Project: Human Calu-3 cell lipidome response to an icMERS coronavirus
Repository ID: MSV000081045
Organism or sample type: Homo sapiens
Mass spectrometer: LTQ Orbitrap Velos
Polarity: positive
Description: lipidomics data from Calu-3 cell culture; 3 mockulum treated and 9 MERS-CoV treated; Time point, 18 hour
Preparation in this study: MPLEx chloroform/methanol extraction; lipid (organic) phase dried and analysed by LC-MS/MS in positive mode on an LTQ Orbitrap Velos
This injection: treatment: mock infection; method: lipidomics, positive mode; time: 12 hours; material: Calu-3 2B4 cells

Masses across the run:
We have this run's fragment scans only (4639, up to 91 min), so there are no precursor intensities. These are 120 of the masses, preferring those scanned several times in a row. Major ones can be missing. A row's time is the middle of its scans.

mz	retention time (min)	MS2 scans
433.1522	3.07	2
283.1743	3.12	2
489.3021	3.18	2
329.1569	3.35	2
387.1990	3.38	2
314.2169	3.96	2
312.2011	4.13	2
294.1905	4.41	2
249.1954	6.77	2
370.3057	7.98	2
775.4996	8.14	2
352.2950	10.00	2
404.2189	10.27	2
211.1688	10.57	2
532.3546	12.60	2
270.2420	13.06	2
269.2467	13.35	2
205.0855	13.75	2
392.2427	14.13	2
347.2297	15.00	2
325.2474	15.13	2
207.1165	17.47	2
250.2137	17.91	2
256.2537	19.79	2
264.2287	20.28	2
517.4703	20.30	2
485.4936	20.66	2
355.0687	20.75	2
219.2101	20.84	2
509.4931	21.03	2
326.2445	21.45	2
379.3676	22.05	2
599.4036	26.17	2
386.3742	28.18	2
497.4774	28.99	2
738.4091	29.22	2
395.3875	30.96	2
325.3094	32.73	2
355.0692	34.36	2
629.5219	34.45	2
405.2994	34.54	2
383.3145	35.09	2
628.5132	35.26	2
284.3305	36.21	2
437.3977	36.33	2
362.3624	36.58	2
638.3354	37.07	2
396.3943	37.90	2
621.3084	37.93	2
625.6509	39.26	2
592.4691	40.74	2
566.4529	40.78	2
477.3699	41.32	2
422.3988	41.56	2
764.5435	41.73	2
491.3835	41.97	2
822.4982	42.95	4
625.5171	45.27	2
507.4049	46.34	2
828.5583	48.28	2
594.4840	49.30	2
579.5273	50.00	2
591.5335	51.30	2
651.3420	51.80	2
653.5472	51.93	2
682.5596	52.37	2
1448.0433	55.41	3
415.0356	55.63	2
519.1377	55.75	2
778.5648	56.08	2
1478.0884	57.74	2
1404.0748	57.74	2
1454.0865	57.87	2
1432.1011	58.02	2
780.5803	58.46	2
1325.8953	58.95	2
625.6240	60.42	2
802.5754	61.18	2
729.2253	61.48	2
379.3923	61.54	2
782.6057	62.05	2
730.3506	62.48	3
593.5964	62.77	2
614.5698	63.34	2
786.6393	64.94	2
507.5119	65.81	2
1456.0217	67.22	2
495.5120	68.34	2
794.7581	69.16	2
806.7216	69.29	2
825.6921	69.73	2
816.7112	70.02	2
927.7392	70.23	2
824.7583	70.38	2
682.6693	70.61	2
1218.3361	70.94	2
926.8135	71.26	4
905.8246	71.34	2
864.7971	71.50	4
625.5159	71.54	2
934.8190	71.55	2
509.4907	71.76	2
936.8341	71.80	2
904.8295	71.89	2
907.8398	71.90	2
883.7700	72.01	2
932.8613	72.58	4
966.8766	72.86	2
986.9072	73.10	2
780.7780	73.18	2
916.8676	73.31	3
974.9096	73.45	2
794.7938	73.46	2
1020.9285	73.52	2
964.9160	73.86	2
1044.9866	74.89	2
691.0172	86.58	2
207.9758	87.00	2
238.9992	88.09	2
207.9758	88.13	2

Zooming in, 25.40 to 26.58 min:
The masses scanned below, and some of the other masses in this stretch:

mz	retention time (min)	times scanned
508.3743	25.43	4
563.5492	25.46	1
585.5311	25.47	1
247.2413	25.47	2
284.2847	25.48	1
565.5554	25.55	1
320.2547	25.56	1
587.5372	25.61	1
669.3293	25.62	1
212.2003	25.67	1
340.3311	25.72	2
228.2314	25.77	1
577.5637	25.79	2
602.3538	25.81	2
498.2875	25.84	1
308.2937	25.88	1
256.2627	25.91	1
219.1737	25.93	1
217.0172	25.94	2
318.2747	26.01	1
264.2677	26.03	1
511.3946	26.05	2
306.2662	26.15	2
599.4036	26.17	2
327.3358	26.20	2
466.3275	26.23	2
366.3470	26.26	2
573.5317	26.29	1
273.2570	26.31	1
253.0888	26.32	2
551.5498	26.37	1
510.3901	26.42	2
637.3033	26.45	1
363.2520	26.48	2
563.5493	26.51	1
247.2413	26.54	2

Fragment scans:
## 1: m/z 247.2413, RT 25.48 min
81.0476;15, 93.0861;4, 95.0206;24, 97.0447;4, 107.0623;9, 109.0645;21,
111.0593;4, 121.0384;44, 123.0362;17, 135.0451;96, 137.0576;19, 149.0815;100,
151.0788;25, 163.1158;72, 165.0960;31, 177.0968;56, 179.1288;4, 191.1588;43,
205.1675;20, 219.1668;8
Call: Composition C18H31+; not identified further. A better scan would help confirm this. Some main peaks are unassigned, so the spectrum may be mixed.

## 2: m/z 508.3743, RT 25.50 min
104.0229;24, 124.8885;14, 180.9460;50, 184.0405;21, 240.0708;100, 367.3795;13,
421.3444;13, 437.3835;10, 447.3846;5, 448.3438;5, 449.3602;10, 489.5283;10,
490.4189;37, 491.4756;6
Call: Tentative composition C26H55NO6P+.

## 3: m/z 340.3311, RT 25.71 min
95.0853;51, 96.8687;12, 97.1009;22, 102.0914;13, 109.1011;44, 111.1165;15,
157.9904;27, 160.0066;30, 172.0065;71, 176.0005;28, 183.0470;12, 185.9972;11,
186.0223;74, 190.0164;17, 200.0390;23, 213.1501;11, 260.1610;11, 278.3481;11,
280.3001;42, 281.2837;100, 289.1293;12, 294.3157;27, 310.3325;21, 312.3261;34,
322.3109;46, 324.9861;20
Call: By mass alone: 111.1165 C8H15+, 109.1011 C8H13+, 102.0914 C5H12NO+, 97.1009 C7H13+, 95.0853 C7H11+.

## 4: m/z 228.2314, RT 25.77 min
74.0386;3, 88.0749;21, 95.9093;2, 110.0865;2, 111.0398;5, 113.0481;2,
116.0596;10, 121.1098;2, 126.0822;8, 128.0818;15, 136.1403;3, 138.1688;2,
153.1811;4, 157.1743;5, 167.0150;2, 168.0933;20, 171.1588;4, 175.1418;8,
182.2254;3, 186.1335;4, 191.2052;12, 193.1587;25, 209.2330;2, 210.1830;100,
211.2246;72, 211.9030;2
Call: Tentative composition C14H30NO+. Some main peaks are unassigned, so the spectrum may be mixed.

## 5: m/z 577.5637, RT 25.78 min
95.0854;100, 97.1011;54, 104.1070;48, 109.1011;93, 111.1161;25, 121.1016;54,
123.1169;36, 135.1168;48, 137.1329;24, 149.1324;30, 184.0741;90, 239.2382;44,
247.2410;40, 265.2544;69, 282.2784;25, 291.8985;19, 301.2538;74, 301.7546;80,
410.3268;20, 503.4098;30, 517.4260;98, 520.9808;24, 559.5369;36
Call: By mass alone: 149.1324 C11H17+, 137.1329 C10H17+, 135.1168 C10H15+, 123.1169 C9H15+, 121.1016 C9H13+, 109.1011 C8H13+, 104.1070 C5H14NO+, 97.1011 C7H13+, 95.0854 C7H11+.

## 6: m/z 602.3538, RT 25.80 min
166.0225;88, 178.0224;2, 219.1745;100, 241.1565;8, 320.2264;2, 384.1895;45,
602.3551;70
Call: [M+Na]+ of C34H49N3O5, probably Cn1c(=O)n(Cc2cc(C(C)(C)C)c(O)c(C(C)(C)C)c2)c(=O)n(Cc2cc(C(C)(C)C)c(O)c(C(C)(C)C)c2)c1=O. Likely class: Benzene and substituted derivatives.
Possible structures for C34H49N3O5 [M+Na]+ (probability):
  Cn1c(=O)n(Cc2cc(C(C)(C)C)c(O)c(C(C)(C)C)c2)c(=O)n(Cc2cc(C(C)(C)C)c(O)c(C(C)(C)C)c2)c1=O, p=77%
  other, p=23%
Annotated peaks:
  602.3551 = C34H49N3NaO5+ (precursor)
  384.1895 = C19H27N3NaO4+
  241.1565 = C15H22NaO+
  219.1745 = C15H23O+
  166.0225 = C4H5N3NaO3+

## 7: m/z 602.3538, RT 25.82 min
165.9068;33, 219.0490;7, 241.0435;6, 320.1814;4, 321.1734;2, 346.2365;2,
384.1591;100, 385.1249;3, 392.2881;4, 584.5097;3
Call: Composition C34H49N3NaO5+; not identified further. A better scan would help confirm this.

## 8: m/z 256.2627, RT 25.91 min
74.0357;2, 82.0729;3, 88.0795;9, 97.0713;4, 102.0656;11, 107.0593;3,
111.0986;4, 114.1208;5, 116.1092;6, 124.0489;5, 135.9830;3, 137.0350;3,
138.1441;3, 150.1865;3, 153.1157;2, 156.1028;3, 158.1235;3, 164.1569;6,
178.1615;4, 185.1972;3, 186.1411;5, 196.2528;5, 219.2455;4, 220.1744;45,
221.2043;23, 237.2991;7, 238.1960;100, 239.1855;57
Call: Tentative composition C16H34NO+. Some main peaks are unassigned, so the spectrum may be mixed.

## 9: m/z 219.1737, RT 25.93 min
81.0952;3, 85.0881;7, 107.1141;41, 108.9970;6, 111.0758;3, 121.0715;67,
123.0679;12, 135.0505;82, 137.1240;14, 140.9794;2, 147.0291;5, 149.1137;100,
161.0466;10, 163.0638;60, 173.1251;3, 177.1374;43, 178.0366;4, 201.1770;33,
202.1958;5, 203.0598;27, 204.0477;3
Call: Tentative composition C15H23O+. A better scan would help confirm this. Some main peaks are unassigned, so the spectrum may be mixed.

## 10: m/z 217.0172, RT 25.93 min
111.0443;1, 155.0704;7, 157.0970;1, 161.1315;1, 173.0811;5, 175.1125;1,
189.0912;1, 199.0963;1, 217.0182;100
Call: By mass alone: 111.0443 C6H7O2+.

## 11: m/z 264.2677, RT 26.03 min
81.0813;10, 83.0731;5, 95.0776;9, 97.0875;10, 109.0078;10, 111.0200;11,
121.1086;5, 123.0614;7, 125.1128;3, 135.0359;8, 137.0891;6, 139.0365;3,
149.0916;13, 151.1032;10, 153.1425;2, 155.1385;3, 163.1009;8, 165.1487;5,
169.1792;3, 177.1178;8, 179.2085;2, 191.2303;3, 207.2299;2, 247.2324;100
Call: Tentative composition C18H34N+. Another ion of the same compound would help confirm this. Some main peaks are unassigned, so the spectrum may be mixed.

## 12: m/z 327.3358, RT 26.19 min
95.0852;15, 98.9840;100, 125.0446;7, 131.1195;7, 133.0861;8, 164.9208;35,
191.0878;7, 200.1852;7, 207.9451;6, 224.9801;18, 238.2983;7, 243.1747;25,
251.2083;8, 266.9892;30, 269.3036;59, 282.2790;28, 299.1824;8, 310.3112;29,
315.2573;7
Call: Precursor loses NH3 to 310.3112, C2H7N to 282.2790. By mass alone: 95.0852 C7H11+.

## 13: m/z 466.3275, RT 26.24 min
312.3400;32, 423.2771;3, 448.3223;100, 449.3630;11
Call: Composition C23H49NO6P+; not identified further. A better scan would help confirm this.

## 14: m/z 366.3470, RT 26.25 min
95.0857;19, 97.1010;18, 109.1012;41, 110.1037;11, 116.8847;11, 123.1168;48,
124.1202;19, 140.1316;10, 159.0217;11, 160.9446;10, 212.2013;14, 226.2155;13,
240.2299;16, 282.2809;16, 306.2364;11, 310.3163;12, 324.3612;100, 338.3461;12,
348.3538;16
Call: By mass alone: 123.1168 C9H15+, 109.1012 C8H13+, 97.1010 C7H13+, 95.0857 C7H11+.

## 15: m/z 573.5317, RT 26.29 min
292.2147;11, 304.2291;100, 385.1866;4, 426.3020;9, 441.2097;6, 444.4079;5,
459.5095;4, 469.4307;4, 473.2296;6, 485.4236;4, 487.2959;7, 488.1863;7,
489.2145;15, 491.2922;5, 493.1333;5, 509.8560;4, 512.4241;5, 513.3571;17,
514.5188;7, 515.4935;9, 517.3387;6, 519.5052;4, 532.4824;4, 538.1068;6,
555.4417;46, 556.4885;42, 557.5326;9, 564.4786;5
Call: Composition C35H70N2NaO2+; not identified further. Another ion of the same compound would help confirm this.

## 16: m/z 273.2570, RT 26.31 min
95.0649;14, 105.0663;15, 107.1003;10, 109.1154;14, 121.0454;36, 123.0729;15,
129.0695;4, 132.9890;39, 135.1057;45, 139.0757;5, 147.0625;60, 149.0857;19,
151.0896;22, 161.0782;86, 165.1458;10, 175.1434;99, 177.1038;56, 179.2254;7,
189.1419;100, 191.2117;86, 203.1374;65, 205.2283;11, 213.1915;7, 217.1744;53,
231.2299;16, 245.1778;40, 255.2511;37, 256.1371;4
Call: Composition C20H33+; not identified further. A better scan would help confirm this. Some main peaks are unassigned, so the spectrum may be mixed.

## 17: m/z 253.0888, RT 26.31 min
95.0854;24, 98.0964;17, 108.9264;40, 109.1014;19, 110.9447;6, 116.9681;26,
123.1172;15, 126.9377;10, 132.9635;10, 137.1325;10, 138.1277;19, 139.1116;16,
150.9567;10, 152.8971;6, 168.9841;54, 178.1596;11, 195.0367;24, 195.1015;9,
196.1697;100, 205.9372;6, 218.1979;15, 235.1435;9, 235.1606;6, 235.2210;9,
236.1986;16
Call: By mass alone: 139.1116 C9H15O+, 123.1172 C9H15+, 109.1014 C8H13+, 95.0854 C7H11+.

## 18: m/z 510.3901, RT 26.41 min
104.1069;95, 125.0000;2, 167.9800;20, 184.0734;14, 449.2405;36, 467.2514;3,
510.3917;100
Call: A weak lead: LPC O-18:0, C26H56NO6P, [M+H]+.
Annotated peaks:
  510.3917 = C26H57NO6P+ (precursor)
  184.0734 = C5H15NO4P+
  104.1069 = C5H14NO+

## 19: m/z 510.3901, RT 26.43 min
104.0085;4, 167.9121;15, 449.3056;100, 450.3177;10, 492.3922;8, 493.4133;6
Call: Composition C26H57NO6P+; not identified further. A better scan would help confirm this. Some main peaks are unassigned, so the spectrum may be mixed.

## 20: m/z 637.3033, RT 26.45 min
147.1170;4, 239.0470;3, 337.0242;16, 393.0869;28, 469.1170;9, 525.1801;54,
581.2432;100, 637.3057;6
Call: Precursor loses C4H8 to 581.2432. Candidate ion formulas, none certain: C27H50NaO15+, score 0.48.

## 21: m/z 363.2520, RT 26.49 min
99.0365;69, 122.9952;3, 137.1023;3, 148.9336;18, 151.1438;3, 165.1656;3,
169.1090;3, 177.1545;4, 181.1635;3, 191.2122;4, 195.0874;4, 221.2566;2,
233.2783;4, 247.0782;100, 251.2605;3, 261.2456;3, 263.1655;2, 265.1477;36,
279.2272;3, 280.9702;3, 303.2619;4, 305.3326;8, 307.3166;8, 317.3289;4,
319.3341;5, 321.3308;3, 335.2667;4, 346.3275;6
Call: Tentative composition C22H35O4+. Some main peaks are unassigned, so the spectrum may be mixed.

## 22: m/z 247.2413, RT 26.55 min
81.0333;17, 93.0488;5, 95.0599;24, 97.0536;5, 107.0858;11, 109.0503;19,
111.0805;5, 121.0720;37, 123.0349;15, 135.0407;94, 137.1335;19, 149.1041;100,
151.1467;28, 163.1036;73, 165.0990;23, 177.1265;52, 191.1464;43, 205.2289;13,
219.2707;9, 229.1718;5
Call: Composition C18H31+; not identified further. A better scan would help confirm this. Some main peaks are unassigned, so the spectrum may be mixed.

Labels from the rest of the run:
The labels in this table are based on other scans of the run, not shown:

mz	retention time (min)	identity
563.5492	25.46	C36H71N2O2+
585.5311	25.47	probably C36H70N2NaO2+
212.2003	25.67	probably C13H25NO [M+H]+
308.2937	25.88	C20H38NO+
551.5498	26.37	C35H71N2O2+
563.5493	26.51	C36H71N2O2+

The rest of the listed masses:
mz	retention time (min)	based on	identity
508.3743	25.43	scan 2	tentatively C26H55NO6P+
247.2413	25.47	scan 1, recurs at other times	probably C18H31+ (the spectrum may be mixed) (perhaps background, or a peak's tail)
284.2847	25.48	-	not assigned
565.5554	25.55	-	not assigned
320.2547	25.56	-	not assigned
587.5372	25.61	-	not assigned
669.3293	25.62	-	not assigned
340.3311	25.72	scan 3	not assigned
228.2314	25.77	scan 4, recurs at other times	tentatively C14H30NO+ (the spectrum may be mixed) (perhaps background, or a peak's tail)
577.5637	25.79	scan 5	not assigned
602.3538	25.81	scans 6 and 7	likely Cn1c(=O)n(Cc2cc(C(C)(C)C)c(O)c(C(C)(C)C)c2)c(=O)n(Cc2cc(C(C)(C)C)c(O)c(C(C)(C)C)c2)c1=O, C34H49N3O5 [M+Na]+, usually a lab contaminant
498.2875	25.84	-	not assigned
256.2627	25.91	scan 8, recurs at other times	tentatively C16H34NO+ (the spectrum may be mixed) (perhaps background, or a peak's tail)
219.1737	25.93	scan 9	tentatively C15H23O+ (the spectrum may be mixed)
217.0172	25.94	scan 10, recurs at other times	not assigned (perhaps background, or a peak's tail)
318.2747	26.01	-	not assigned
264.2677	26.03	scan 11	tentatively C18H34N+ (the spectrum may be mixed)
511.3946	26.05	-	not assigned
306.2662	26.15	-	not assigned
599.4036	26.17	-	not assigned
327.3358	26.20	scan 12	not assigned
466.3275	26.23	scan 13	probably C23H49NO6P+
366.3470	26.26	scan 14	not assigned
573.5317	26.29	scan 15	probably C35H70N2NaO2+
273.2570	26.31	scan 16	probably C20H33+ (the spectrum may be mixed)
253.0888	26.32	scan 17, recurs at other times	not assigned (perhaps background, or a peak's tail)
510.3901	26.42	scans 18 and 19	tentatively LPC O-18:0, C26H56NO6P [M+H]+
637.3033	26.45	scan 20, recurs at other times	not assigned (perhaps background, or a peak's tail)
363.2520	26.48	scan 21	tentatively C22H35O4+ (the spectrum may be mixed)
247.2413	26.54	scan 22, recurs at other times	probably C18H31+ (the spectrum may be mixed) (perhaps background, or a peak's tail)